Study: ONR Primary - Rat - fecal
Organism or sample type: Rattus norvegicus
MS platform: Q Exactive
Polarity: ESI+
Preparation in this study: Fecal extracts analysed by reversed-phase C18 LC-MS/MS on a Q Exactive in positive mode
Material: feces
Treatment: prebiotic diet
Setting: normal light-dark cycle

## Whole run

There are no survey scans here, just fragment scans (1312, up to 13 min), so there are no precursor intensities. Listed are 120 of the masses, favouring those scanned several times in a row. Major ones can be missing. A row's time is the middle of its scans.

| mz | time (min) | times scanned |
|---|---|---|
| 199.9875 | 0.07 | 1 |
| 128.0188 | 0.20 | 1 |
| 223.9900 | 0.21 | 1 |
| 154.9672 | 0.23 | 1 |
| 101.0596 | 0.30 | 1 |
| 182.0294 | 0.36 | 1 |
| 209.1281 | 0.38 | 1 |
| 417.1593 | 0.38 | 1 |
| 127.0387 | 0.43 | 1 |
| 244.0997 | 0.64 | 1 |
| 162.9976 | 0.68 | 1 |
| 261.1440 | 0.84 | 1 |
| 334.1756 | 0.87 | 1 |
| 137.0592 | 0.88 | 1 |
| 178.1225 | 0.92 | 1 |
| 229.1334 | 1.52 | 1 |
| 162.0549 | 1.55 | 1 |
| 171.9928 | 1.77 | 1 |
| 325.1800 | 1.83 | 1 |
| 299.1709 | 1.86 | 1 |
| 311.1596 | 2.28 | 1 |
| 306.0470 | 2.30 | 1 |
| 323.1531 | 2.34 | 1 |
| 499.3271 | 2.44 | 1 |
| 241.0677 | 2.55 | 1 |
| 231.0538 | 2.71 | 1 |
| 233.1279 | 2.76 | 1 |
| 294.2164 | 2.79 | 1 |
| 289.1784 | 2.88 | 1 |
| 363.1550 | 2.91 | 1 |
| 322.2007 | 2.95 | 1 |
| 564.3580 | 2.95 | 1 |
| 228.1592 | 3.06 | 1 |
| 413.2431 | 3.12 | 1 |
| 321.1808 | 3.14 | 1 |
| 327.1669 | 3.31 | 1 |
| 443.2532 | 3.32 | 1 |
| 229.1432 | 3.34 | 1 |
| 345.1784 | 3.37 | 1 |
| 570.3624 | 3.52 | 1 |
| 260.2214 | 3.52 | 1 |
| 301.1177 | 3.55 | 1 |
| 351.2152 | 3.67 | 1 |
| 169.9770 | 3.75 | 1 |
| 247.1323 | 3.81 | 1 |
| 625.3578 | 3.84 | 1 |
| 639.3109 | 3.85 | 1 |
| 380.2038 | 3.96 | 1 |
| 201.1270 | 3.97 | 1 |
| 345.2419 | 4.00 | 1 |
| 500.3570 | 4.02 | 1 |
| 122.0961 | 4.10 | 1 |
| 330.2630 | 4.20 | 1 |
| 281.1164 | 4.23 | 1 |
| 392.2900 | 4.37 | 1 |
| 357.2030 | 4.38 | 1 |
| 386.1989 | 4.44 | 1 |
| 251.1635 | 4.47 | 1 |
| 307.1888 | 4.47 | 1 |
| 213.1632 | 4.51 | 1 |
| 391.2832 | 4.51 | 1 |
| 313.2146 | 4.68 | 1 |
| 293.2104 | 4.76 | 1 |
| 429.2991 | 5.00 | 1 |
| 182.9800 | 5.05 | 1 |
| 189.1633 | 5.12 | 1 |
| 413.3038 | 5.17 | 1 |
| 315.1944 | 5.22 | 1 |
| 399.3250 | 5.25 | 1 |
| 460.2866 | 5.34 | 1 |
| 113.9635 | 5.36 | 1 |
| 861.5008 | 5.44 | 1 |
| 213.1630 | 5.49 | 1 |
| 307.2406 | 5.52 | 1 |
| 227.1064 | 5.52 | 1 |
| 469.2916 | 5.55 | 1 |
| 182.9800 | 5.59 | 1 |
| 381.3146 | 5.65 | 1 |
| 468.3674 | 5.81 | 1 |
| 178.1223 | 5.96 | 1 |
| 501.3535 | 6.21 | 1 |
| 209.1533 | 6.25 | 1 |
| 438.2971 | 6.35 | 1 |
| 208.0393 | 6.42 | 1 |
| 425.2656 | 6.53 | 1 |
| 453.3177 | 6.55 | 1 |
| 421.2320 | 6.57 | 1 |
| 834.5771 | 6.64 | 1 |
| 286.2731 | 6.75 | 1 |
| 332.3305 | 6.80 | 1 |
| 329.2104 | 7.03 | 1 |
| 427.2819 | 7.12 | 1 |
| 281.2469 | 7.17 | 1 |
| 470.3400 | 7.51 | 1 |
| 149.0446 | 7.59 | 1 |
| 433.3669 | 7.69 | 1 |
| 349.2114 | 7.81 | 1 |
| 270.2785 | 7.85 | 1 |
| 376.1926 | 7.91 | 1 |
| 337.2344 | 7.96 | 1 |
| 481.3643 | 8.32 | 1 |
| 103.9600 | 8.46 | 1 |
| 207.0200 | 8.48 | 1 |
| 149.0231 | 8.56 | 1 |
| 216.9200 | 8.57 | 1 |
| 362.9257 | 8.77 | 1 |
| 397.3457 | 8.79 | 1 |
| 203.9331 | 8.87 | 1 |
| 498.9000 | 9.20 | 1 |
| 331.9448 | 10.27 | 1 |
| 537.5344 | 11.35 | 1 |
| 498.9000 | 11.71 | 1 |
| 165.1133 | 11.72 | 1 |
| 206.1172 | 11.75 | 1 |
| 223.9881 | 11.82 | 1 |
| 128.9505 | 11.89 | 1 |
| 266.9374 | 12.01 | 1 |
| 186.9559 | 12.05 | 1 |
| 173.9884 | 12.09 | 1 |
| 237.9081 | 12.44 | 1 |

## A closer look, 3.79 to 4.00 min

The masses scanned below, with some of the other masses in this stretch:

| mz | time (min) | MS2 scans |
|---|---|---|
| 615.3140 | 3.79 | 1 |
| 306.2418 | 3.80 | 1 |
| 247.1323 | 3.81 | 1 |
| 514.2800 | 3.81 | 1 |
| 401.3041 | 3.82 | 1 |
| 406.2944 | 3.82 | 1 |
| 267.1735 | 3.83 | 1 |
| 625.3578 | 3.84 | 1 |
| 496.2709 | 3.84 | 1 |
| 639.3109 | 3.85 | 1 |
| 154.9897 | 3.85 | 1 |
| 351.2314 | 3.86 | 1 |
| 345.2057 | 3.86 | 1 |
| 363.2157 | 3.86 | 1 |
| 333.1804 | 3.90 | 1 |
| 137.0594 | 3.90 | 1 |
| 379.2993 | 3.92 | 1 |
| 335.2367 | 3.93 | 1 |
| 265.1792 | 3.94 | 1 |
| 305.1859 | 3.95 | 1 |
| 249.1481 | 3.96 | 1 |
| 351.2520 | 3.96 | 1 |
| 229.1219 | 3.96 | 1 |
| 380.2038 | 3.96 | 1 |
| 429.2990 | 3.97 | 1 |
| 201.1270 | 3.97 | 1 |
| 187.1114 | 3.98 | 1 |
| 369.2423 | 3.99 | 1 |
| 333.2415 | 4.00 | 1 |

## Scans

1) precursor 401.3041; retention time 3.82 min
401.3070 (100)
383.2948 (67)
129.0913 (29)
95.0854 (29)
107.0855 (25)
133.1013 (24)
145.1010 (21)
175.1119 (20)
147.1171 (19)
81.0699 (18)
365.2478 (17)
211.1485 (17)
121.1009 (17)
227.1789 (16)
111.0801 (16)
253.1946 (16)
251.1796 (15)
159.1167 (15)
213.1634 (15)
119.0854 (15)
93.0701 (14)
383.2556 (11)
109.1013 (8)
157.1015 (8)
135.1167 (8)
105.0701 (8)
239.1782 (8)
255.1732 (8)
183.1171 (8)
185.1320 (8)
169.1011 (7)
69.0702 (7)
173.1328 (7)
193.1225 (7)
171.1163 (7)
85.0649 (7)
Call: Composition C26H41O3+; not identified further. Confidence 1.00. Class: Steroids and steroid derivatives.
Fragment ions:
  69.0702 = C5H9+
  81.0699 = C6H9+
  85.0649 = C5H9O+
  93.0701 = C7H9+
  95.0854 = C7H11+
  105.0701 = C8H9+
  107.0855 = C8H11+
  109.1013 = C8H13+
  111.0801 = C7H11O+
  119.0854 = C9H11+
  121.1009 = C9H13+
  129.0913 = C7H13O2+
  133.1013 = C10H13+
  135.1167 = C10H15+
  145.1010 = C11H13+
  147.1171 = C11H15+
  157.1015 = C12H13+
  159.1167 = C12H15+
  169.1011 = C13H13+
  171.1163 = C13H15+
  173.1328 = C13H17+
  175.1119 = C12H15O+
  183.1171 = C14H15+
  185.1320 = C14H17+
  193.1225 = C12H17O2+
  211.1485 = C16H19+ loss of C10H22O3
  213.1634 = C16H21+ loss of C10H20O3
  227.1789 = C17H23+ loss of C9H18O3
  253.1946 = C19H25+ loss of C7H16O3
  255.1732 = C18H23O+ loss of C8H18O2
  383.2948 = C26H39O2+ loss of H2O
  401.3070 = precursor

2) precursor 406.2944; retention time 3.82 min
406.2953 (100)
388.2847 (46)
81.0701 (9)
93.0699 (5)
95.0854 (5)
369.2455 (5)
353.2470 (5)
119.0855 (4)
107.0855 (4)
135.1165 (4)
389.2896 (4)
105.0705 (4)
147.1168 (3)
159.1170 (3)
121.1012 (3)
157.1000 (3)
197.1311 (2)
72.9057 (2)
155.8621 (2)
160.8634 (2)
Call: Composition C24H40NO4+; not identified further. Confidence 0.99.
Fragment ions:
  81.0701 = C6H9+
  93.0699 = C7H9+
  95.0854 = C7H11+
  105.0705 = C8H9+
  107.0855 = C8H11+
  119.0855 = C9H11+
  121.1012 = C9H13+
  135.1165 = C10H15+
  147.1168 = C11H15+
  159.1170 = C12H15+
  353.2470 = C24H33O2+ loss of 2 H2O + NH3
  388.2847 = C24H38NO3+ loss of H2O
  406.2953 = precursor
Structure candidates for C24H39NO4 [M+H]+, most likely first:
  CC(CCC(=O)O)C1CCC2C3NC(=O)CC4CC(O)CCC4(C)C3CCC12C (14%)
  CC(CCC(=O)O)C1CCC2C3C(=NO)CC4CC(O)CCC4(C)C3CCC12C (4%)
  CC(CCC(=O)O)C1CCC2C3CCC4CC(O)CCC4(C)C3CC(=O)NC12C (4%)
  none of these (78%)

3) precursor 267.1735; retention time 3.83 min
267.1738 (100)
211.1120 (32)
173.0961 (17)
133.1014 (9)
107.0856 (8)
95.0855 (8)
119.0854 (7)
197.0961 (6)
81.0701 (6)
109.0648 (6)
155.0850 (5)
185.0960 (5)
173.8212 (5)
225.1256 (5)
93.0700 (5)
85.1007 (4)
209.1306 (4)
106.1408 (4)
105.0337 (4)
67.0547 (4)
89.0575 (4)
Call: [M+H-H2O]+ of C19H24O2; probably Methyltrienolone, CC1(O)CCC2C3CCC4=CC(=O)CCC4=C3C=CC21C or a near isomer. Confidence 0.82. Class: Steroids and steroid derivatives.
Fragment ions:
  67.0547 = C5H7+
  81.0701 = C6H9+ loss of C13H14O
  85.1007 = C6H13+ loss of C13H10O
  93.0700 = C7H9+ loss of C12H14O
  95.0855 = C7H11+ loss of C12H12O
  105.0337 = C7H5O+ loss of C12H18
  107.0856 = C8H11+ loss of C11H12O
  109.0648 = C7H9O+ loss of C12H14
  119.0854 = C9H11+ loss of C10H12O
  133.1014 = C10H13+ loss of C9H10O
  155.0850 = C12H11+ loss of C7H12O
  173.0961 = C12H13O+ loss of C7H10
  185.0960 = C13H13O+ loss of C6H10
  197.0961 = C14H13O+ loss of C5H10
  211.1120 = C15H15O+ loss of C4H8
  267.1738 = precursor
Structure candidates, most likely first:
  Methyltrienolone, CC1(O)CCC2C3CCC4=CC(=O)CCC4=C3C=CC21C as [M+H-H2O]+ (40%)
  C=C1CCC2(C)CCC3=C(CCc4cc(O)ccc43)C12 as [M+H]+ (4%)
  none of these (56%)

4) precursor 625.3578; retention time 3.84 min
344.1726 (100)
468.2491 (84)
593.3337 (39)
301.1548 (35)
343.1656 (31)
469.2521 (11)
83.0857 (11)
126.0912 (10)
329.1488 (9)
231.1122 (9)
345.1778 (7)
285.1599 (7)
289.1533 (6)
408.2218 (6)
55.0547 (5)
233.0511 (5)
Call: Likely formula C34H48N4O7 ([M+H]+, ion C34H49N4O7+). Confidence 0.98. Class: Tetrapyrroles and derivatives.
Fragment ions:
  55.0547 = C4H7+
  83.0857 = C6H11+
  126.0912 = C7H12NO+
  231.1122 = C13H15N2O2+
  233.0511 = C6H9N4O6+
  285.1599 = C17H21N2O2+
  301.1548 = C17H21N2O3+
  329.1488 = C18H21N2O4+
  343.1656 = C19H23N2O4+
  344.1726 = C19H24N2O4+•
  468.2491 = C26H34N3O5+ loss of C8H15NO2
  593.3337 = C33H45N4O6+ loss of CH4O

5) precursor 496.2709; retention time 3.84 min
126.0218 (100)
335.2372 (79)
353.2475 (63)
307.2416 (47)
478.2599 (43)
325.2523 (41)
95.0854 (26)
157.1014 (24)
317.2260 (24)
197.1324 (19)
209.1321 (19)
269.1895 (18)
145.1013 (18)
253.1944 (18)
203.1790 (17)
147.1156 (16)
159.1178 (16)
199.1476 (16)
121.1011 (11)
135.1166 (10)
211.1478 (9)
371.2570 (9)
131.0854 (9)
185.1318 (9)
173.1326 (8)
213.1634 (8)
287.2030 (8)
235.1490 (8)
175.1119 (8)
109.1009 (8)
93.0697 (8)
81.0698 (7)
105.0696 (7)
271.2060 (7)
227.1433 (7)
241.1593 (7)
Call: Composition C26H42NO6S+; not identified further. Confidence 1.00. Class: Steroids and steroid derivatives.
Fragment ions:
  81.0698 = C6H9+
  93.0697 = C7H9+
  95.0854 = C7H11+
  105.0696 = C8H9+
  109.1009 = C8H13+
  121.1011 = C9H13+
  126.0218 = C2H8NO3S+
  131.0854 = C10H11+
  135.1166 = C10H15+
  145.1013 = C11H13+
  157.1014 = C12H13+
  173.1326 = C13H17+
  175.1119 = C12H15O+
  185.1318 = C14H17+
  197.1324 = C15H17+
  199.1476 = C15H19+
  203.1790 = C15H23+
  209.1321 = C16H17+
  211.1478 = C16H19+
  213.1634 = C16H21+
  227.1433 = C16H19O+
  241.1593 = C17H21O+
  253.1944 = C19H25+
  269.1895 = C19H25O+
  271.2060 = C19H27O+
  287.2030 = C16H31O2S+
  307.2416 = C23H31+
  317.2260 = C24H29+
  325.2523 = C23H33O+ loss of C3H9NO5S
  335.2372 = C24H31O+
  353.2475 = C24H33O2+
  371.2570 = C24H35O3+ loss of C2H7NO3S
  478.2599 = C26H40NO5S+ loss of H2O

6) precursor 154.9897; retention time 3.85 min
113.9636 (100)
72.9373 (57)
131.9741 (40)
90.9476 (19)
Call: Reads as inorganic or metal-containing ion. Confidence 0.80.

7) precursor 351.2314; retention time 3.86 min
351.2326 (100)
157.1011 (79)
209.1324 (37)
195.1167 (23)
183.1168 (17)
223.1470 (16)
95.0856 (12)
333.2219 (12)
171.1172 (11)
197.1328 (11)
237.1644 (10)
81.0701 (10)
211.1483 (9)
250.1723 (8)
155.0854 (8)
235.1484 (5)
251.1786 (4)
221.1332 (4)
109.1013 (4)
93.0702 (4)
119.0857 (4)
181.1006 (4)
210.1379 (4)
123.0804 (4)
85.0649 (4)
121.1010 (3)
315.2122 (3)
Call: Composition C24H31O2+; not identified further. Confidence 0.96.
Fragment ions:
  81.0701 = C6H9+
  85.0649 = C5H9O+
  93.0702 = C7H9+
  95.0856 = C7H11+
  109.1013 = C8H13+
  119.0857 = C9H11+
  121.1010 = C9H13+
  123.0804 = C8H11O+
  155.0854 = C12H11+ loss of C12H20O2
  157.1011 = C12H13+ loss of C12H18O2
  171.1172 = C13H15+ loss of C11H16O2
  181.1006 = C14H13+ loss of C10H18O2
  183.1168 = C14H15+ loss of C10H16O2
  195.1167 = C15H15+ loss of C9H16O2
  197.1328 = C15H17+ loss of C9H14O2
  209.1324 = C16H17+ loss of C8H14O2
  211.1483 = C16H19+ loss of C8H12O2
  221.1332 = C17H17+ loss of C7H14O2
  235.1484 = C18H19+ loss of C6H12O2
  237.1644 = C18H21+ loss of C6H10O2
  250.1723 = C19H22+•
  251.1786 = C19H23+ loss of C5H8O2
  333.2219 = C24H29O+ loss of H2O
  351.2326 = precursor

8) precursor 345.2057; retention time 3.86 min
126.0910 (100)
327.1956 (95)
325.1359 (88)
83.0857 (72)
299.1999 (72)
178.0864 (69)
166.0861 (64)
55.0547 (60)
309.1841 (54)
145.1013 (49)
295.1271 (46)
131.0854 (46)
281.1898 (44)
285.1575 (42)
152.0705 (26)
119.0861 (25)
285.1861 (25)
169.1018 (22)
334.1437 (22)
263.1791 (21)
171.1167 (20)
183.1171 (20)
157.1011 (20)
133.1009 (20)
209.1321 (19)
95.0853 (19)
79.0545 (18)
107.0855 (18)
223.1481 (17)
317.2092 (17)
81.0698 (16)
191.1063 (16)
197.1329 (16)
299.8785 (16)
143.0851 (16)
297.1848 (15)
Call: Composition C21H29O4+; not identified further. Confidence 0.92.
Fragment ions:
  55.0547 = C4H7+
  79.0545 = C6H7+
  81.0698 = C6H9+
  83.0857 = C6H11+
  95.0853 = C7H11+
  107.0855 = C8H11+
  119.0861 = C9H11+
  131.0854 = C10H11+
  133.1009 = C10H13+
  143.0851 = C11H11+
  145.1013 = C11H13+
  157.1011 = C12H13+ loss of C9H16O4
  169.1018 = C13H13+ loss of C8H16O4
  171.1167 = C13H15+ loss of C8H14O4
  183.1171 = C14H15+ loss of C7H14O4
  191.1063 = C12H15O2+ loss of C9H14O2
  197.1329 = C15H17+ loss of C6H12O4
  209.1321 = C16H17+ loss of C5H12O4
  223.1481 = C17H19+ loss of C4H10O4
  263.1791 = C20H23+
  281.1898 = C20H25O+ loss of CH2O2 + H2O
  297.1848 = C20H25O2+ loss of CH4O2
  299.1999 = C20H27O2+ loss of CH2O2
  309.1841 = C21H25O2+ loss of 2 H2O
  327.1956 = C21H27O3+ loss of H2O

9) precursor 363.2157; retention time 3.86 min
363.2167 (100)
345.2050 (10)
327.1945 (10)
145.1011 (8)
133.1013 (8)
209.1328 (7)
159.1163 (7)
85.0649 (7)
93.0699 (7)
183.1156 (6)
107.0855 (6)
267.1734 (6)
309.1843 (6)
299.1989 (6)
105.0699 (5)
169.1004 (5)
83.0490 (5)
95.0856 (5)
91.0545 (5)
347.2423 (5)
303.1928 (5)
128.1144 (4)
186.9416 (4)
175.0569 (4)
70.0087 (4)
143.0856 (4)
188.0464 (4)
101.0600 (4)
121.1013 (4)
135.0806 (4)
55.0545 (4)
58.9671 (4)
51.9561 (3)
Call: Composition C21H31O5+; not identified further. Confidence 1.00.
Fragment ions:
  55.0545 = C4H7+
  83.0490 = C5H7O+
  85.0649 = C5H9O+
  91.0545 = C7H7+
  93.0699 = C7H9+
  95.0856 = C7H11+
  101.0600 = C5H9O2+
  105.0699 = C8H9+
  107.0855 = C8H11+
  121.1013 = C9H13+
  133.1013 = C10H13+
  135.0806 = C9H11O+
  143.0856 = C11H11+
  145.1011 = C11H13+
  159.1163 = C12H15+
  169.1004 = C13H13+ loss of C8H18O5
  188.0464 = C11H8O3+•
  267.1734 = C19H23O+
  309.1843 = C21H25O2+ loss of 3 H2O
  327.1945 = C21H27O3+ loss of 2 H2O
  345.2050 = C21H29O4+ loss of H2O
  363.2167 = precursor

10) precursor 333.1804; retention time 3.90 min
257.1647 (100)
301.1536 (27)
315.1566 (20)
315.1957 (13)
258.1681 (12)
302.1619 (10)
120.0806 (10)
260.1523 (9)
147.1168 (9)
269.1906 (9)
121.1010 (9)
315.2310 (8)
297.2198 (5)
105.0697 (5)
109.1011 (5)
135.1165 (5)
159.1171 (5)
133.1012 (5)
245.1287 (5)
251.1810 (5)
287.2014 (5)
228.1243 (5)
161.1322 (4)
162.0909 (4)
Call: Likely formula C18H24N2O4 ([M+H]+, ion C18H25N2O4+). Confidence 0.71.
Fragment ions:
  105.0697 = C8H9+
  109.1011 = C8H13+
  120.0806 = C8H10N+
  121.1010 = C9H13+
  133.1012 = C10H13+
  135.1165 = C10H15+ loss of C8H10N2O4
  147.1168 = C11H15+ loss of C7H10N2O4
  159.1171 = C12H15+ loss of C6H10N2O4
  161.1322 = C12H17+ loss of C6H8N2O4
  162.0909 = C10H12NO+ loss of C8H13NO3
  245.1287 = C14H17N2O2+ loss of C4H8O2
  257.1647 = C16H21N2O+ loss of C2H4O3
  301.1536 = C17H21N2O3+ loss of CH4O

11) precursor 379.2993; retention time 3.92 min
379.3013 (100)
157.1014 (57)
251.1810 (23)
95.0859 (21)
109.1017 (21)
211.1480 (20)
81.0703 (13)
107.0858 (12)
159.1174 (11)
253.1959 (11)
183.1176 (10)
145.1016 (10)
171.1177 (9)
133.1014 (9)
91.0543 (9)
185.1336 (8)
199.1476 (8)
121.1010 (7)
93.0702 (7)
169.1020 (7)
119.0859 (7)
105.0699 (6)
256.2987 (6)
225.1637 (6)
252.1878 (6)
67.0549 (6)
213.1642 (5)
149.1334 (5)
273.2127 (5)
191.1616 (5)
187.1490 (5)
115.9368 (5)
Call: Composition C27H39O+; not identified further. Confidence 0.99. Class: Steroids and steroid derivatives.
Fragment ions:
  67.0549 = C5H7+
  81.0703 = C6H9+
  91.0543 = C7H7+
  93.0702 = C7H9+
  95.0859 = C7H11+
  105.0699 = C8H9+
  107.0858 = C8H11+
  109.1017 = C8H13+
  119.0859 = C9H11+
  121.1010 = C9H13+
  133.1014 = C10H13+
  145.1016 = C11H13+
  157.1014 = C12H13+
  159.1174 = C12H15+
  169.1020 = C13H13+
  171.1177 = C13H15+
  183.1176 = C14H15+ loss of C13H24O
  199.1476 = C15H19+ loss of C12H20O
  211.1480 = C16H19+ loss of C11H20O
  213.1642 = C16H21+ loss of C11H18O
  225.1637 = C17H21+ loss of C10H18O
  252.1878 = C19H24+•
  253.1959 = C19H25+ loss of C8H14O
  379.3013 = precursor

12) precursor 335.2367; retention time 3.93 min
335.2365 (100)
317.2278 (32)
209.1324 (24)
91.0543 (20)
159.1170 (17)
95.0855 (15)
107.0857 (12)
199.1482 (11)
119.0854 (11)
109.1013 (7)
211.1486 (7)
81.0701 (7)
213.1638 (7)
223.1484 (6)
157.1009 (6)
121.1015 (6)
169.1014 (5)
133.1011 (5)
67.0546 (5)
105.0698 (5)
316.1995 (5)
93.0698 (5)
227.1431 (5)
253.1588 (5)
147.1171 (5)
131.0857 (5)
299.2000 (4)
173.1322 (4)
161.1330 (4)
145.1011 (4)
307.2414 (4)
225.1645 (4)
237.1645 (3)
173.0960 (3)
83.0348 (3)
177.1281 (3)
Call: Best ion formula, uncertain: C24H31O+. Confidence 0.53.
Fragment ions:
  67.0546 = C5H7+
  81.0701 = C6H9+
  91.0543 = C7H7+
  93.0698 = C7H9+
  95.0855 = C7H11+
  105.0698 = C8H9+
  107.0857 = C8H11+
  109.1013 = C8H13+
  119.0854 = C9H11+
  121.1015 = C9H13+
  131.0857 = C10H11+
  133.1011 = C10H13+
  145.1011 = C11H13+ loss of C13H18O
  147.1171 = C11H15+ loss of C13H16O
  157.1009 = C12H13+ loss of C12H18O
  159.1170 = C12H15+ loss of C12H16O
  161.1330 = C12H17+ loss of C12H14O
  169.1014 = C13H13+ loss of C11H18O
  173.0960 = C12H13O+ loss of C12H18
  173.1322 = C13H17+ loss of C11H14O
  177.1281 = C12H17O+ loss of C12H14
  199.1482 = C15H19+ loss of C9H12O
  209.1324 = C16H17+ loss of C8H14O
  211.1486 = C16H19+ loss of C8H12O
  213.1638 = C16H21+ loss of C8H10O
  223.1484 = C17H19+ loss of C7H12O
  225.1645 = C17H21+ loss of C7H10O
  227.1431 = C16H19O+ loss of C8H12
  237.1645 = C18H21+ loss of C6H10O
  253.1588 = C18H21O+ loss of C6H10
  307.2414 = C23H31+ loss of CO
  335.2365 = precursor

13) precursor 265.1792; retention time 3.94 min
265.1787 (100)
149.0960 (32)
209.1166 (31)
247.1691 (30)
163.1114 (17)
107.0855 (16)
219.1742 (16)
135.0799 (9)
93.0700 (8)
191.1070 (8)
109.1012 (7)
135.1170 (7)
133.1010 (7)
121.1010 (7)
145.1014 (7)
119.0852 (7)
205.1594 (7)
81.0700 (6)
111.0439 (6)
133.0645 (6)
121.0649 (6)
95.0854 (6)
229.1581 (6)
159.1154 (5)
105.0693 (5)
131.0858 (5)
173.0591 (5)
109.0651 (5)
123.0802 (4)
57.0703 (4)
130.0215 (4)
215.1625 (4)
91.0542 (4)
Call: Composition C16H25O3+; not identified further. Confidence 1.00.
Fragment ions:
  57.0703 = C4H9+
  81.0700 = C6H9+ loss of C10H16O3
  91.0542 = C7H7+ loss of C9H18O3
  93.0700 = C7H9+ loss of C9H16O3
  95.0854 = C7H11+ loss of C9H14O3
  105.0693 = C8H9+ loss of C8H16O3
  107.0855 = C8H11+ loss of C8H14O3
  109.0651 = C7H9O+ loss of C9H16O2
  109.1012 = C8H13+ loss of C8H12O3
  111.0439 = C6H7O2+ loss of C10H18O
  119.0852 = C9H11+ loss of C7H14O3
  121.0649 = C8H9O+ loss of C8H16O2
  121.1010 = C9H13+ loss of C7H12O3
  123.0802 = C8H11O+ loss of C8H14O2
  131.0858 = C10H11+ loss of C6H14O3
  133.0645 = C9H9O+ loss of C7H16O2
  133.1010 = C10H13+ loss of C6H12O3
  135.0799 = C9H11O+ loss of C7H14O2
  135.1170 = C10H15+ loss of C6H10O3
  145.1014 = C11H13+ loss of C5H12O3
  149.0960 = C10H13O+ loss of C6H12O2
  163.1114 = C11H15O+ loss of C5H10O2
  191.1070 = C12H15O2+ loss of C4H10O
  205.1594 = C14H21O+ loss of C2H4O2
  209.1166 = C12H17O3+ loss of C4H8
  219.1742 = C15H23O+ loss of CH2O2
  229.1581 = C16H21O+ loss of 2 H2O
  247.1691 = C16H23O2+ loss of H2O
  265.1787 = precursor

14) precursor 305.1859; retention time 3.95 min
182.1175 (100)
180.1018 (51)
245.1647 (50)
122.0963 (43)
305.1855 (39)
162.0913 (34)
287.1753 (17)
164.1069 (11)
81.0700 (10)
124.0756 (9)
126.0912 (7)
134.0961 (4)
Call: Best ion formula, uncertain: C17H25N2O3+. A better scan would help confirm this. Confidence 0.66.
Fragment ions:
  81.0700 = C6H9+
  122.0963 = C8H12N+ loss of C9H13NO3
  124.0756 = C7H10NO+ loss of C10H15NO2
  126.0912 = C7H12NO+ loss of C10H13NO2
  134.0961 = C9H12N+ loss of C8H13NO3
  162.0913 = C10H12NO+ loss of C7H13NO2
  164.1069 = C10H14NO+ loss of C7H11NO2
  180.1018 = C10H14NO2+ loss of C7H11NO
  182.1175 = C10H16NO2+ loss of C7H9NO
  245.1647 = C15H21N2O+ loss of C2H4O2
  287.1753 = C17H23N2O2+ loss of H2O
  305.1855 = precursor

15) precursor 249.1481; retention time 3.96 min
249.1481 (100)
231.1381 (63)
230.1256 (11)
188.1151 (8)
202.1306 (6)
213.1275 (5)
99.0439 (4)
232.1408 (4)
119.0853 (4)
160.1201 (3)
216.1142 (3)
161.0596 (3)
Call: Likely formula C15H20O3 ([M+H]+, ion C15H21O3+). Confidence 0.74.
Fragment ions:
  99.0439 = C5H7O2+ loss of C10H14O
  119.0853 = C9H11+ loss of C6H10O3
  161.0596 = C10H9O2+ loss of C5H12O
  213.1275 = C15H17O+ loss of 2 H2O
  231.1381 = C15H19O2+ loss of H2O
  249.1481 = precursor
Structure candidates for C15H20O3 [M+H]+, most likely first:
  Atractylenolide III, C=C1CCCC2(C)CC3(O)OC(=O)C(C)=C3CC12 (12%)
  none of these (88%)

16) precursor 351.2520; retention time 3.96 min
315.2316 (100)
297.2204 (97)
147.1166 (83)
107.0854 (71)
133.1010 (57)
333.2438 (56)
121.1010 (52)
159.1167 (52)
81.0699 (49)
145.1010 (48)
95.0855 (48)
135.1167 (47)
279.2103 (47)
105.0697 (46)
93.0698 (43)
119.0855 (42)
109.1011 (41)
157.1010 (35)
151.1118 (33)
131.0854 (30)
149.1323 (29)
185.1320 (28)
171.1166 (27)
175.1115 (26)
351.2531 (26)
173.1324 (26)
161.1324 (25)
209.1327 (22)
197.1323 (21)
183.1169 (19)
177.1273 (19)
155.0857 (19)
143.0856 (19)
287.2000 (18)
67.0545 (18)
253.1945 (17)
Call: Likely formula C21H34O4 ([M+H]+, ion C21H35O4+). Confidence 0.95.
Fragment ions:
  67.0545 = C5H7+
  81.0699 = C6H9+
  93.0698 = C7H9+
  95.0855 = C7H11+
  105.0697 = C8H9+
  107.0854 = C8H11+
  109.1011 = C8H13+
  119.0855 = C9H11+
  121.1010 = C9H13+
  131.0854 = C10H11+
  133.1010 = C10H13+
  135.1167 = C10H15+
  143.0856 = C11H11+
  145.1010 = C11H13+
  147.1166 = C11H15+
  149.1323 = C11H17+
  151.1118 = C10H15O+
  155.0857 = C12H11+
  157.1010 = C12H13+
  159.1167 = C12H15+ loss of C9H20O4
  161.1324 = C12H17+ loss of C9H18O4
  171.1166 = C13H15+
  173.1324 = C13H17+ loss of C8H18O4
  175.1115 = C12H15O+ loss of C9H20O3
  177.1273 = C12H17O+ loss of C9H18O3
  183.1169 = C14H15+
  185.1320 = C14H17+
  253.1945 = C19H25+
  279.2103 = C21H27+
  287.2000 = C19H27O2+
  297.2204 = C21H29O+ loss of 3 H2O
  315.2316 = C21H31O2+ loss of 2 H2O
  351.2531 = precursor
Structure candidates for C21H34O4 [M+H]+, most likely first:
  3alpha,20alpha,21-Trihydroxy-5beta-pregnane-11-one, CC12CC(=O)C3C(CCC4CC(O)CCC43C)C1CCC2C(O)CO (30%)
  Pregnanetriolone, CC(O)C1(O)CCC2C3CCC4CC(O)CCC4(C)C3C(=O)CC21C (7%)
  none of these (63%)

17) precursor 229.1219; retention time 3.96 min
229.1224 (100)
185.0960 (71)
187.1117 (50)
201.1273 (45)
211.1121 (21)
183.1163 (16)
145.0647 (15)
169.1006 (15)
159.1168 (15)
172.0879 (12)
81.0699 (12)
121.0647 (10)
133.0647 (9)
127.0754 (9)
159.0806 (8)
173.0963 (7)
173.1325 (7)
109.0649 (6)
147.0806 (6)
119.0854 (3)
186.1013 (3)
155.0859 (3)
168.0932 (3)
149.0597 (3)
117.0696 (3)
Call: Composition C15H17O2+; not identified further. Confidence 1.00.
Fragment ions:
  81.0699 = C6H9+ loss of C9H8O2
  109.0649 = C7H9O+ loss of C8H8O
  117.0696 = C9H9+ loss of C6H8O2
  119.0854 = C9H11+ loss of C6H6O2
  121.0647 = C8H9O+ loss of C7H8O
  127.0754 = C7H11O2+ loss of C8H6
  133.0647 = C9H9O+ loss of C6H8O
  145.0647 = C10H9O+ loss of C5H8O
  147.0806 = C10H11O+ loss of C5H6O
  149.0597 = C9H9O2+ loss of C6H8
  155.0859 = C12H11+ loss of C3H6O2
  159.0806 = C11H11O+ loss of C4H6O
  159.1168 = C12H15+ loss of C3H2O2
  169.1006 = C13H13+ loss of C2H4O2
  172.0879 = C12H12O+•
  173.0963 = C12H13O+ loss of C3H4O
  173.1325 = C13H17+ loss of C2O2
  183.1163 = C14H15+ loss of CH2O2
  185.0960 = C13H13O+ loss of C2H4O
  187.1117 = C13H15O+ loss of C2H2O
  201.1273 = C14H17O+ loss of CO
  211.1121 = C15H15O+ loss of H2O
  229.1224 = precursor

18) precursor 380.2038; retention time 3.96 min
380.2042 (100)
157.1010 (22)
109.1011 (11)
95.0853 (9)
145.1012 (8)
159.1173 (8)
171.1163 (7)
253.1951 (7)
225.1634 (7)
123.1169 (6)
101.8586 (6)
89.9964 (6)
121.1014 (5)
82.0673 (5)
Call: By mass alone: 171.1163 C13H15+, 159.1173 C12H15+, 157.1010 C12H13+, 145.1012 C11H13+, 123.1169 C9H15+, 121.1014 C9H13+, 109.1011 C8H13+, 95.0853 C7H11+. Candidate ion formulas, none certain: C24H30NOS+ 0.40; C18H31NNaO6+ 0.13. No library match.

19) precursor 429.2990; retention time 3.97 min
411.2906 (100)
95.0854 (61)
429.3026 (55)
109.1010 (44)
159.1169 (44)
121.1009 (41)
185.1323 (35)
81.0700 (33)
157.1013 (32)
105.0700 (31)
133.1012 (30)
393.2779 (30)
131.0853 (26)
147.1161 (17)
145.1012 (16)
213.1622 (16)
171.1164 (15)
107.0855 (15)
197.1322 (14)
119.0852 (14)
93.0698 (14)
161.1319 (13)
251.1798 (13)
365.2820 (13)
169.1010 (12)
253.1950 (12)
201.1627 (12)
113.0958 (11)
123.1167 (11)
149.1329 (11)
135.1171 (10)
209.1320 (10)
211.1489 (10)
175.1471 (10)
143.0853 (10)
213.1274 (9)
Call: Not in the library, but it fragments like 9-acetyl-17-hydroxy-10,14-dimethyl-20-oxahexacyclo[11.9.0.0<2,10>.0<4,9>.0<14, 19>.0<19,21>]docosane (CC(=O)C12CCCCC1CC1C3CC4OC45CC(O)CCC5(C)C3CCC12C) offset by +42.0106 = +C2H2O. That gives C27H40O4 ([M+H]+). The link is tentative.
Fragment ions:
  81.0700 = C6H9+
  93.0698 = C7H9+
  95.0854 = C7H11+
  105.0700 = C8H9+
  107.0855 = C8H11+
  109.1010 = C8H13+
  119.0852 = C9H11+
  121.1009 = C9H13+
  131.0853 = C10H11+
  133.1012 = C10H13+
  135.1171 = C10H15+
  143.0853 = C11H11+
  145.1012 = C11H13+
  147.1161 = C11H15+
  149.1329 = C11H17+
  157.1013 = C12H13+
  159.1169 = C12H15+
  161.1319 = C12H17+
  171.1164 = C13H15+
  175.1471 = C13H19+
  185.1323 = C14H17+
  197.1322 = C15H17+
  201.1627 = C15H21+
  211.1489 = C16H19+
  213.1274 = C15H17O+
  393.2779 = C27H37O2+ loss of 2 H2O
  411.2906 = C27H39O3+ loss of H2O
  429.3026 = precursor

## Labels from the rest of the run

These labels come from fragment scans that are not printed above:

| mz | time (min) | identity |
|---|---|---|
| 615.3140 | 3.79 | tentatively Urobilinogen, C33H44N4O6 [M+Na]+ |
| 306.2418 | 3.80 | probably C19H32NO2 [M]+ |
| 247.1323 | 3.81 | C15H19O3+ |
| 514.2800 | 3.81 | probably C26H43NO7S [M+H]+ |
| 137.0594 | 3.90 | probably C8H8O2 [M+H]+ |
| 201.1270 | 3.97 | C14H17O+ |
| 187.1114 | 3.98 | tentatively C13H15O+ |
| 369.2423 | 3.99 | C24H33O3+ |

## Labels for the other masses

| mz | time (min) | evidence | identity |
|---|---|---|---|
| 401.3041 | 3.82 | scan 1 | C26H41O3+ |
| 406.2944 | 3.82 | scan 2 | C24H40NO4+ |
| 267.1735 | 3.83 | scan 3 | likely Methyltrienolone or an isomer, C19H24O2 [M+H-H2O]+ |
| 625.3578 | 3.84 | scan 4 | probably C34H48N4O7 [M+H]+ |
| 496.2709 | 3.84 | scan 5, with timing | probably [M+H-H2O]+ of the molecule that gives 514.2800 (C26H43NO7S) |
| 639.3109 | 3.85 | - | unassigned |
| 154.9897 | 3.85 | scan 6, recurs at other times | probably an inorganic or metal-containing ion (perhaps background, or a peak's tail) |
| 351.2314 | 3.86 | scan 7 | C24H31O2+ |
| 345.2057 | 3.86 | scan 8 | C21H29O4+ |
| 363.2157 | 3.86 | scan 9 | C21H31O5+ |
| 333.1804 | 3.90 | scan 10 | probably C18H24N2O4 [M+H]+ |
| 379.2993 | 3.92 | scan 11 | C27H39O+ |
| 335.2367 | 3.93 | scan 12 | tentatively C24H31O+ |
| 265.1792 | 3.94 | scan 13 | C16H25O3+ |
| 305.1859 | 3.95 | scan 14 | tentatively C17H25N2O3+ |
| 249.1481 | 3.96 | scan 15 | probably C15H20O3 [M+H]+ |
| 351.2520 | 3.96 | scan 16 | probably C21H34O4 [M+H]+ |
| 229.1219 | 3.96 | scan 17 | C15H17O2+ |
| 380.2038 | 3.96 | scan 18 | unassigned |
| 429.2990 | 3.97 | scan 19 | probably C27H40O4 [M+H]+ |
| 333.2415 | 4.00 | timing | probably [M+H-H2O]+ of the molecule that gives 351.2520 (C21H34O4) |

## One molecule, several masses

- At 3.81 min, 2 masses probably come from one molecule, C26H43NO7S: 514.2800 [M+H]+ and 496.2709 [M+H-H2O]+.
- At 3.96 min, 2 masses probably come from one molecule, C21H34O4: 351.2520 [M+H]+ and 333.2415 [M+H-H2O]+.